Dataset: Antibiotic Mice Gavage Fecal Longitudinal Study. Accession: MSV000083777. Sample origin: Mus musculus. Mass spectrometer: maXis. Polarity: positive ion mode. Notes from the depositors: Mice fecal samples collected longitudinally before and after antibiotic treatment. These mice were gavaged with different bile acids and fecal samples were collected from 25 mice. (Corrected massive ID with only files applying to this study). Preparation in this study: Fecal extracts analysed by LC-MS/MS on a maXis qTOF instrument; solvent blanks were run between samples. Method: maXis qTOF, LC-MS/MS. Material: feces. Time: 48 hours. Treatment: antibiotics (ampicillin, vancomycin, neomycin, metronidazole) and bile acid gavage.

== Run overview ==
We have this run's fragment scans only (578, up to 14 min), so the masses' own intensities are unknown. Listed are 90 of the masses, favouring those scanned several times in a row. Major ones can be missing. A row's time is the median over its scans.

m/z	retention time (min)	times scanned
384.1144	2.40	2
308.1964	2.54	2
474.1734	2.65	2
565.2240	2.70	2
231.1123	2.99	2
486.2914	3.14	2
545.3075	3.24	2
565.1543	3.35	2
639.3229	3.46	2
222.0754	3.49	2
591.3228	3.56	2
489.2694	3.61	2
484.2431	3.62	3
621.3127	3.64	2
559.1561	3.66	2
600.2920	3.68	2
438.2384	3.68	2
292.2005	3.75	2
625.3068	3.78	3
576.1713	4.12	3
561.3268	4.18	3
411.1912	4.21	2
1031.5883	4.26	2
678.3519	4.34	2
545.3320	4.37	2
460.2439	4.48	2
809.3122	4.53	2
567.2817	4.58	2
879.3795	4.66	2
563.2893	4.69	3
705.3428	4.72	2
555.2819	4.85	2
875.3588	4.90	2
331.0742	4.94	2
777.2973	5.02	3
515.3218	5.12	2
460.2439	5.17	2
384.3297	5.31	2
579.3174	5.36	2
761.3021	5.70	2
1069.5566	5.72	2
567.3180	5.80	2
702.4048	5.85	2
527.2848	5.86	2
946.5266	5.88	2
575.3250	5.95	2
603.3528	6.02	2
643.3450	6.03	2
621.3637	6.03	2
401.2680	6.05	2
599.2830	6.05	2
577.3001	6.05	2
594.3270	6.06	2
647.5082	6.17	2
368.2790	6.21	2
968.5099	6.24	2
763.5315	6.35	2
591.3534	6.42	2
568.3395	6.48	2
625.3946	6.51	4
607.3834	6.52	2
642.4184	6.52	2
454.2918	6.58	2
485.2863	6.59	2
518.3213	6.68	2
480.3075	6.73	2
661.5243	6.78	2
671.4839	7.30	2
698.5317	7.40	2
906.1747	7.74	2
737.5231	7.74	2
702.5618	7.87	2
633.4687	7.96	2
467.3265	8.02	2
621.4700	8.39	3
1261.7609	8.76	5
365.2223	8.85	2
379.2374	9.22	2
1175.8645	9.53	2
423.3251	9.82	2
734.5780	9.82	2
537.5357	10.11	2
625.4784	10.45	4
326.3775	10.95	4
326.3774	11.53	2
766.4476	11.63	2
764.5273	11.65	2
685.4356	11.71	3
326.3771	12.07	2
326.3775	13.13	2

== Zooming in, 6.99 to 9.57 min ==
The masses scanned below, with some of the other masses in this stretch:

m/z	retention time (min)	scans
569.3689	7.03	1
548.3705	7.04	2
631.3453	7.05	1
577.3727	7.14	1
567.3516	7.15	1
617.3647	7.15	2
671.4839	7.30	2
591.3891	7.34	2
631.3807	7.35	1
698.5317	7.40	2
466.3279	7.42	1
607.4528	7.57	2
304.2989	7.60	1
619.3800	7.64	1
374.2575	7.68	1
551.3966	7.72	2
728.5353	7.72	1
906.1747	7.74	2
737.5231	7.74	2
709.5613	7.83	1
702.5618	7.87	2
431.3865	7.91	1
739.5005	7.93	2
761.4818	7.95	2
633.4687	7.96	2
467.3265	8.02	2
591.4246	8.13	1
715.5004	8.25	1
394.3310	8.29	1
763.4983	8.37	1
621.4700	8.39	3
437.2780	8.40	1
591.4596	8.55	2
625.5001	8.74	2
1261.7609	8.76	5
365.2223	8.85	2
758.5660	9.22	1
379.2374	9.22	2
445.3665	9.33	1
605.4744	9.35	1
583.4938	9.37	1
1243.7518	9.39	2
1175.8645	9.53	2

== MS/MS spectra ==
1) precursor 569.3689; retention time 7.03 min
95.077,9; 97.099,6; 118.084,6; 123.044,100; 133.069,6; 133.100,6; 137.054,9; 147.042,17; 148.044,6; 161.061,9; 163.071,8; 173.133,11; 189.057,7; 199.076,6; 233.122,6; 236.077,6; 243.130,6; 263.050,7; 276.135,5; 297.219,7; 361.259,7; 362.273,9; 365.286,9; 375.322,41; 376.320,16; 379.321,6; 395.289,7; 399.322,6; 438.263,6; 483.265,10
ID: Ion C31H53O9+, likely [M+H]+ of C31H52O9; structure open. A better scan would help confirm this. Confidence 0.87.
Fragment ions: m/z 123.044 C7H7O2+; m/z 133.100 C10H13+; m/z 173.133 C13H17+; m/z 297.219 C21H29O+; m/z 361.259 C19H37O6+; m/z 379.321 C24H43O3+

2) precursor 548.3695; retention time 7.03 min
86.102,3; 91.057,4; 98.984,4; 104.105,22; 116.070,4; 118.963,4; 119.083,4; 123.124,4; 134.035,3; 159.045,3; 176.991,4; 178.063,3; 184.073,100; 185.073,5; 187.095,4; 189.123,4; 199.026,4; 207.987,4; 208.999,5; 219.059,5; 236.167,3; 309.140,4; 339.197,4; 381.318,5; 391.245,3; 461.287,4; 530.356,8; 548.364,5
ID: Fragments are those of a lysophosphatidylcholine. Mass fits LPC 20:2, C28H54NO7P, as [M+H]+.
Fragment ions: m/z 184.073 C5H15NO4P+; m/z 208.999 C9H6O4P+; m/z 530.356 C28H53NO6P+ loss of H2O; m/z 548.364 C28H55NO7P+ (precursor)

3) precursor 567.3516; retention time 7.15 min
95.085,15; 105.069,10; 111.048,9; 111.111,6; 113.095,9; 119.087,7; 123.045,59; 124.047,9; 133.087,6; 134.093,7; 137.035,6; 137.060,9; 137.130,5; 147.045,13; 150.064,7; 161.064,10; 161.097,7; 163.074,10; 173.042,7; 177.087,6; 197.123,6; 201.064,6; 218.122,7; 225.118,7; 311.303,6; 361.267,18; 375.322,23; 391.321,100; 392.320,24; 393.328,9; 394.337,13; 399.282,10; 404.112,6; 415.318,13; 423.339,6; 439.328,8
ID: Best ion formula, uncertain: C31H51O9+. A better scan would help confirm this. Confidence 0.82.
Fragment ions: m/z 95.085 C7H11+; m/z 105.069 C8H9+; m/z 113.095 C7H13O+; m/z 137.060 C8H9O2+; m/z 163.074 C10H11O2+; m/z 375.322 C25H43O2+; m/z 391.321 C25H43O3+; m/z 415.318 C27H43O3+

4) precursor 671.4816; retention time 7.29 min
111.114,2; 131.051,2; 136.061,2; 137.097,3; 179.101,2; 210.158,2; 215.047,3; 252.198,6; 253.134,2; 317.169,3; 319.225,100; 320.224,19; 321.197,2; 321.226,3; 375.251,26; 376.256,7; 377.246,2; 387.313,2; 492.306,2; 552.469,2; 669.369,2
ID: Best ion formula, uncertain: C39H68NaO7+.

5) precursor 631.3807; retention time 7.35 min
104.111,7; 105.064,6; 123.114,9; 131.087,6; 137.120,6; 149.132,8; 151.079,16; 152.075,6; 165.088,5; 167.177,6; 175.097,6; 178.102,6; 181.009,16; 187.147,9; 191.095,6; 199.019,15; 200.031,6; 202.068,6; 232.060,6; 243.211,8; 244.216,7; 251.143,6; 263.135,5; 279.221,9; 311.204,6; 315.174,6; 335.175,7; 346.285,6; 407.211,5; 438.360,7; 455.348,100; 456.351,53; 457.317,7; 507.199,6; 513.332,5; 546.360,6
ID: Composition C34H56NaO9+; not identified further. Confidence 0.91.
Fragment ions: m/z 149.132 C11H17+; m/z 165.088 C8H14NaO2+; m/z 175.097 C8H15O4+; m/z 181.009 C6H6NaO5+; m/z 187.147 C14H19+; m/z 243.211 C18H27+; m/z 251.143 C18H19O+; m/z 311.204 C14H31O7+; m/z 315.174 C23H23O+; m/z 455.348 C28H48NaO3+; m/z 457.317 C25H45O7+

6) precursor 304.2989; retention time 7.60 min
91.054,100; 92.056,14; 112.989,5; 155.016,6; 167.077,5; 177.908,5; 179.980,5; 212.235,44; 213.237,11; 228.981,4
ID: Likely Benzododecinium, CCCCCCCCCCCC[N+](C)(C)Cc1ccccc1 or a close isomer (C21H38N, [M]+). A better scan would help confirm this. Confidence 0.89.
Fragment ions: m/z 91.054 C7H7+

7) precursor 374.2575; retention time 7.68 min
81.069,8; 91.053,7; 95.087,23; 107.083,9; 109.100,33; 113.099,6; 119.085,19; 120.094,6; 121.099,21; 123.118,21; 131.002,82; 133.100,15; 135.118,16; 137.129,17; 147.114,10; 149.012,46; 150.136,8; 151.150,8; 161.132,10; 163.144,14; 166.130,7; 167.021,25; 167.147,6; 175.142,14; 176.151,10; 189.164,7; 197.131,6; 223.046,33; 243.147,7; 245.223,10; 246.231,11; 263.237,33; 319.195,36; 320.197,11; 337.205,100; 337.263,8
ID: By mass alone: 161.132 C12H17+, 133.100 C10H13+, 119.085 C9H11+, 109.100 C8H13+, 81.069 C6H9+. Formula: undetermined. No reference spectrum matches.

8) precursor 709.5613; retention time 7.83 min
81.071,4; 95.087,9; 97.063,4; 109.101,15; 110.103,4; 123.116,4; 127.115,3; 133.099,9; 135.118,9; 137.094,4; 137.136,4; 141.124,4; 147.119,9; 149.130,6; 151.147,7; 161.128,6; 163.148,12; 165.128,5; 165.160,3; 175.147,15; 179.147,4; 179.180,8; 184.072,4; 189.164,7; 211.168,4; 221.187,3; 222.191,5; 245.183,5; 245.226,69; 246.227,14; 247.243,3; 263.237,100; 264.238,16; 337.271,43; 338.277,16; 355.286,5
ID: Composition C42H77O8+; not identified further. Confidence 1.00.
Fragment ions: m/z 109.101 C8H13+; m/z 163.148 C12H19+; m/z 175.147 C13H19+; m/z 179.180 C13H23+; m/z 189.164 C14H21+; m/z 211.168 C13H23O2+; m/z 245.226 C18H29+; m/z 263.237 C18H31O+; m/z 337.271 C21H37O3+

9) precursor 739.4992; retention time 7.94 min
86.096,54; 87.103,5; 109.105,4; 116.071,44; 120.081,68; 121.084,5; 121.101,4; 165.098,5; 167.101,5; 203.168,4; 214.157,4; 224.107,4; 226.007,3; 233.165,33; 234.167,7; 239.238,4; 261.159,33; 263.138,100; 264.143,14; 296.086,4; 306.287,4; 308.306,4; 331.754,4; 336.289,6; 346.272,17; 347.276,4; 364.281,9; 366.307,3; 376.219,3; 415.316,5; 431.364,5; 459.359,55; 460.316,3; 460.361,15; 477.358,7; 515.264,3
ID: Ion C42H67N4O7+, likely [M+H]+ of C42H66N4O7; structure open. Confidence 0.96. Class: Carboxylic acids and derivatives.
Fragment ions: m/z 86.096 C5H12N+; m/z 116.071 C5H10NO2+; m/z 120.081 C8H10N+; m/z 165.098 C4H13N4O3+; m/z 167.101 C5H15N2O4+; m/z 224.107 C15H14NO+; m/z 233.165 C14H21N2O+; m/z 261.159 C15H21N2O2+; m/z 263.138 C14H19N2O3+; m/z 336.289 C21H38NO2+; m/z 346.272 C22H36NO2+; m/z 415.316 C22H43N2O5+

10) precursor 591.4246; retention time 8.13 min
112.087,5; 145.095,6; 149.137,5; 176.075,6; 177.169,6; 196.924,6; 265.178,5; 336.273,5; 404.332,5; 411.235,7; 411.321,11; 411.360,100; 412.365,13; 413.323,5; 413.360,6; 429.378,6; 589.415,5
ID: Best ion formula, uncertain: C35H59O7+. Confidence 0.90.
Fragment ions: m/z 265.178 C16H25O3+; m/z 411.235 C22H35O7+; m/z 411.360 C29H47O+; m/z 413.323 C24H45O5+; m/z 413.360 C25H49O4+
Structure candidates for C35H58O7 [M+H]+, most likely first: CCC(CCC(C)C1CCC2C3C(=O)C=C4CC(OC5OC(CO)C(O)C(O)C5O)CCC4(C)C3CCC12C)C(C)C: 0.10; something else: 0.90

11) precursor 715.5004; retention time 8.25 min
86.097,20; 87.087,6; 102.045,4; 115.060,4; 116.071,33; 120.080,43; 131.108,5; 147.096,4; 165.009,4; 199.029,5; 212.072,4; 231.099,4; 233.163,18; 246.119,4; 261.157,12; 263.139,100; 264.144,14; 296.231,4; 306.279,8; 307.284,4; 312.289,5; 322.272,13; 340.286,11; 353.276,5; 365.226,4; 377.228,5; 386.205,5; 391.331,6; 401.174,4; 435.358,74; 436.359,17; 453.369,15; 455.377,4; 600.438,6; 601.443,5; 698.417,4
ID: Ion C40H67N4O7+, likely [M+H]+ of C40H66N4O7; structure open. Confidence 0.95.
Fragment ions: m/z 86.097 C5H12N+; m/z 116.071 C5H10NO2+; m/z 120.080 C8H10N+; m/z 233.163 C14H21N2O+; m/z 263.139 C14H19N2O3+; m/z 306.279 C20H36NO+; m/z 312.289 C19H38NO2+; m/z 322.272 C20H36NO2+; m/z 353.276 C15H37N4O5+; m/z 377.228 C17H33N2O7+; m/z 386.205 C21H28N3O4+; m/z 391.331 C24H43N2O2+

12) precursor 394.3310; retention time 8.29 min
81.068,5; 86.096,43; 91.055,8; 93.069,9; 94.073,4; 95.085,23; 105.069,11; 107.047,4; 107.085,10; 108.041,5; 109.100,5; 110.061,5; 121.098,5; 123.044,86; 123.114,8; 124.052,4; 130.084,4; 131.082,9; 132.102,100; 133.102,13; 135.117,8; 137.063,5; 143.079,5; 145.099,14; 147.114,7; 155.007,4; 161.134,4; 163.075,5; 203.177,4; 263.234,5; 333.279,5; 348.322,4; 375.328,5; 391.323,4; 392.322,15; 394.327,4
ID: Likely the lipid FA 18:2 amide of leucine (C24H43NO3, [M+H]+). Confidence 0.74.
Fragment ions: m/z 86.096 C5H12N+; m/z 93.069 C7H9+; m/z 95.085 C7H11+; m/z 105.069 C8H9+; m/z 107.085 C8H11+; m/z 109.100 C8H13+; m/z 123.044 C7H7O2+; m/z 132.102 C6H14NO2+; m/z 135.117 C10H15+; m/z 163.075 C10H11O2+; m/z 333.279 C22H37O2+ loss of C2H7NO; m/z 394.327 C24H44NO3+ (precursor)

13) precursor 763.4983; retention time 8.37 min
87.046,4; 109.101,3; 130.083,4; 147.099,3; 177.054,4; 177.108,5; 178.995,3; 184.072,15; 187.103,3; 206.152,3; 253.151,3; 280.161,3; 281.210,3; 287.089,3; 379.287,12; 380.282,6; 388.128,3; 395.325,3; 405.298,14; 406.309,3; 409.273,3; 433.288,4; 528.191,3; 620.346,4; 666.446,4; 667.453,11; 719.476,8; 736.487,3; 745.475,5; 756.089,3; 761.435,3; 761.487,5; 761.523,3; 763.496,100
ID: Neutral losses: HCN to 736.487. By mass alone: 109.101 C8H13+. Formula: undetermined. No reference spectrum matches.

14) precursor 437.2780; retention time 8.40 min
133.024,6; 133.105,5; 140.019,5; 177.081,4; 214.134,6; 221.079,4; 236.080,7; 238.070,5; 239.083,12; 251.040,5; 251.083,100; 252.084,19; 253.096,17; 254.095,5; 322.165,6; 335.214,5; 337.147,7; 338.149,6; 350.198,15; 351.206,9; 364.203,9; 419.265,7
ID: Best ion formula, uncertain: C27H37N2O3+. A better scan would help confirm this.

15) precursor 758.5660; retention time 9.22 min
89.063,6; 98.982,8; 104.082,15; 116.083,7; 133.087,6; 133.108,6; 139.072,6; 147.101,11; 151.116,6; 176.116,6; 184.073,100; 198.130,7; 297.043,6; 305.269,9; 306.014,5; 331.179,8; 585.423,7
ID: [M+H]+ of PC 34:2, C42H80NO8P (rule-based lipid annotation). Only the total of carbons and double bonds is known.
Fragment ions: m/z 147.101 C7H15O3+; m/z 184.073 C5H15NO4P+; m/z 305.269 C17H37O4+

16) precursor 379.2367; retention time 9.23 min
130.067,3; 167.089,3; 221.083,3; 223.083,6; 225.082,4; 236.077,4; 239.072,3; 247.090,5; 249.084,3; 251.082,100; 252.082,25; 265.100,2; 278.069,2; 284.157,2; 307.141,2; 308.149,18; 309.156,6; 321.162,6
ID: Tentatively 1,4-bis(pentylamino)anthracene-9,10-dione, CCCCCNc1ccc(NCCCCC)c2c1C(=O)c1ccccc1C2=O or a related isomer (C24H30N2O2, [M+H]+). Confidence 0.51. Class: Anthracenes. A better scan would help confirm this.
Fragment ions: m/z 251.082 C15H11N2O2+
Structure candidates for C24H30N2O2 [M+H]+, most likely first: 1,4-bis(pentylamino)anthracene-9,10-dione, CCCCCNc1ccc(NCCCCC)c2c1C(=O)c1ccccc1C2=O: 0.36; 1,5-bis(pentylamino)anthracene-9,10-dione, CCCCCNc1cccc2c1C(=O)c1cccc(NCCCCC)c1C2=O: 0.04; something else: 0.60

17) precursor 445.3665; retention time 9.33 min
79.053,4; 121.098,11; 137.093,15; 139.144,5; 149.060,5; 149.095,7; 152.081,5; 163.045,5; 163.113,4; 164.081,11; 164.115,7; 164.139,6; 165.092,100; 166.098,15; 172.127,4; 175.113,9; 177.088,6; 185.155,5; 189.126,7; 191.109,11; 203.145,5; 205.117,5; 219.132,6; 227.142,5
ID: Composition C29H49O3+; not identified further. A better scan would help confirm this.

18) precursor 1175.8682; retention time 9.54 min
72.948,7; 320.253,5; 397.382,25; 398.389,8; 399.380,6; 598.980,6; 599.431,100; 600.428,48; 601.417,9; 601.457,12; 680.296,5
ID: Best ion formula, uncertain: C70H120NaO12+. Some main peaks are unassigned, so the spectrum may be mixed.

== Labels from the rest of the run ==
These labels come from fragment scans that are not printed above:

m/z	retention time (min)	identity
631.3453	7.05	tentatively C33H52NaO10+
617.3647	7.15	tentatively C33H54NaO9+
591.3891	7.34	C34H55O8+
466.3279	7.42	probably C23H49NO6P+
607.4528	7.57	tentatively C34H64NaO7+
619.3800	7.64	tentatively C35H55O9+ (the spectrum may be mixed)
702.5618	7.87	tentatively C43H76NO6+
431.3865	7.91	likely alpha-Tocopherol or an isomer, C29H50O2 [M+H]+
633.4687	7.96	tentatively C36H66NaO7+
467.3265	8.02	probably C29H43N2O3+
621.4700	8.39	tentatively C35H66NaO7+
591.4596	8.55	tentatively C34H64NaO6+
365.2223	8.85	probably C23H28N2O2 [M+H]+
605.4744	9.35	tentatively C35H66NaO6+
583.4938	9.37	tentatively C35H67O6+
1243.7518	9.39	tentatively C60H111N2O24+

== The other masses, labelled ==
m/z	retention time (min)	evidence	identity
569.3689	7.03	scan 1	probably C31H52O9 [M+H]+
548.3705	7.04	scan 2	LPC 20:2, C28H54NO7P [M+H]+
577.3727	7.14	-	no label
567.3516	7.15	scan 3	tentatively C31H51O9+
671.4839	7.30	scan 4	tentatively C39H68NaO7+
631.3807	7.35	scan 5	C34H56NaO9+
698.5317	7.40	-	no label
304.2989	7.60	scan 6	likely Benzododecinium or an isomer, C21H38N [M]+, usually a lab contaminant
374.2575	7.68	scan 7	no label
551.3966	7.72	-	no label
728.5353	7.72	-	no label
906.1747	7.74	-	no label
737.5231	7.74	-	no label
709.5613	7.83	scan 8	C42H77O8+
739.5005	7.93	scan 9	probably C42H66N4O7 [M+H]+
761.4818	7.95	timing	probably [M+Na]+ of the molecule that gives 739.5005 (C42H66N4O7)
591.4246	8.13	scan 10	tentatively C35H59O7+
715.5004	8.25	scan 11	probably C40H66N4O7 [M+H]+
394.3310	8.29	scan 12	likely FA 18:2 amide of leucine, C24H43NO3 [M+H]+
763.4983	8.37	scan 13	no label
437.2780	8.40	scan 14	tentatively C27H37N2O3+
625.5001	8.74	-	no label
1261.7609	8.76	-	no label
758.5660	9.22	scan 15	PC 34:2, C42H80NO8P [M+H]+
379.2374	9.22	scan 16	tentatively 1,4-bis(pentylamino)anthracene-9,10-dione or an isomer, C24H30N2O2 [M+H]+, usually a lab contaminant
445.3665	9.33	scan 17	probably C29H49O3+
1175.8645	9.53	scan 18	tentatively C70H120NaO12+ (the spectrum may be mixed)

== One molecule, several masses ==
- At 7.93 min, 2 masses probably come from one molecule, C42H66N4O7: 739.5005 [M+H]+ and 761.4818 [M+Na]+.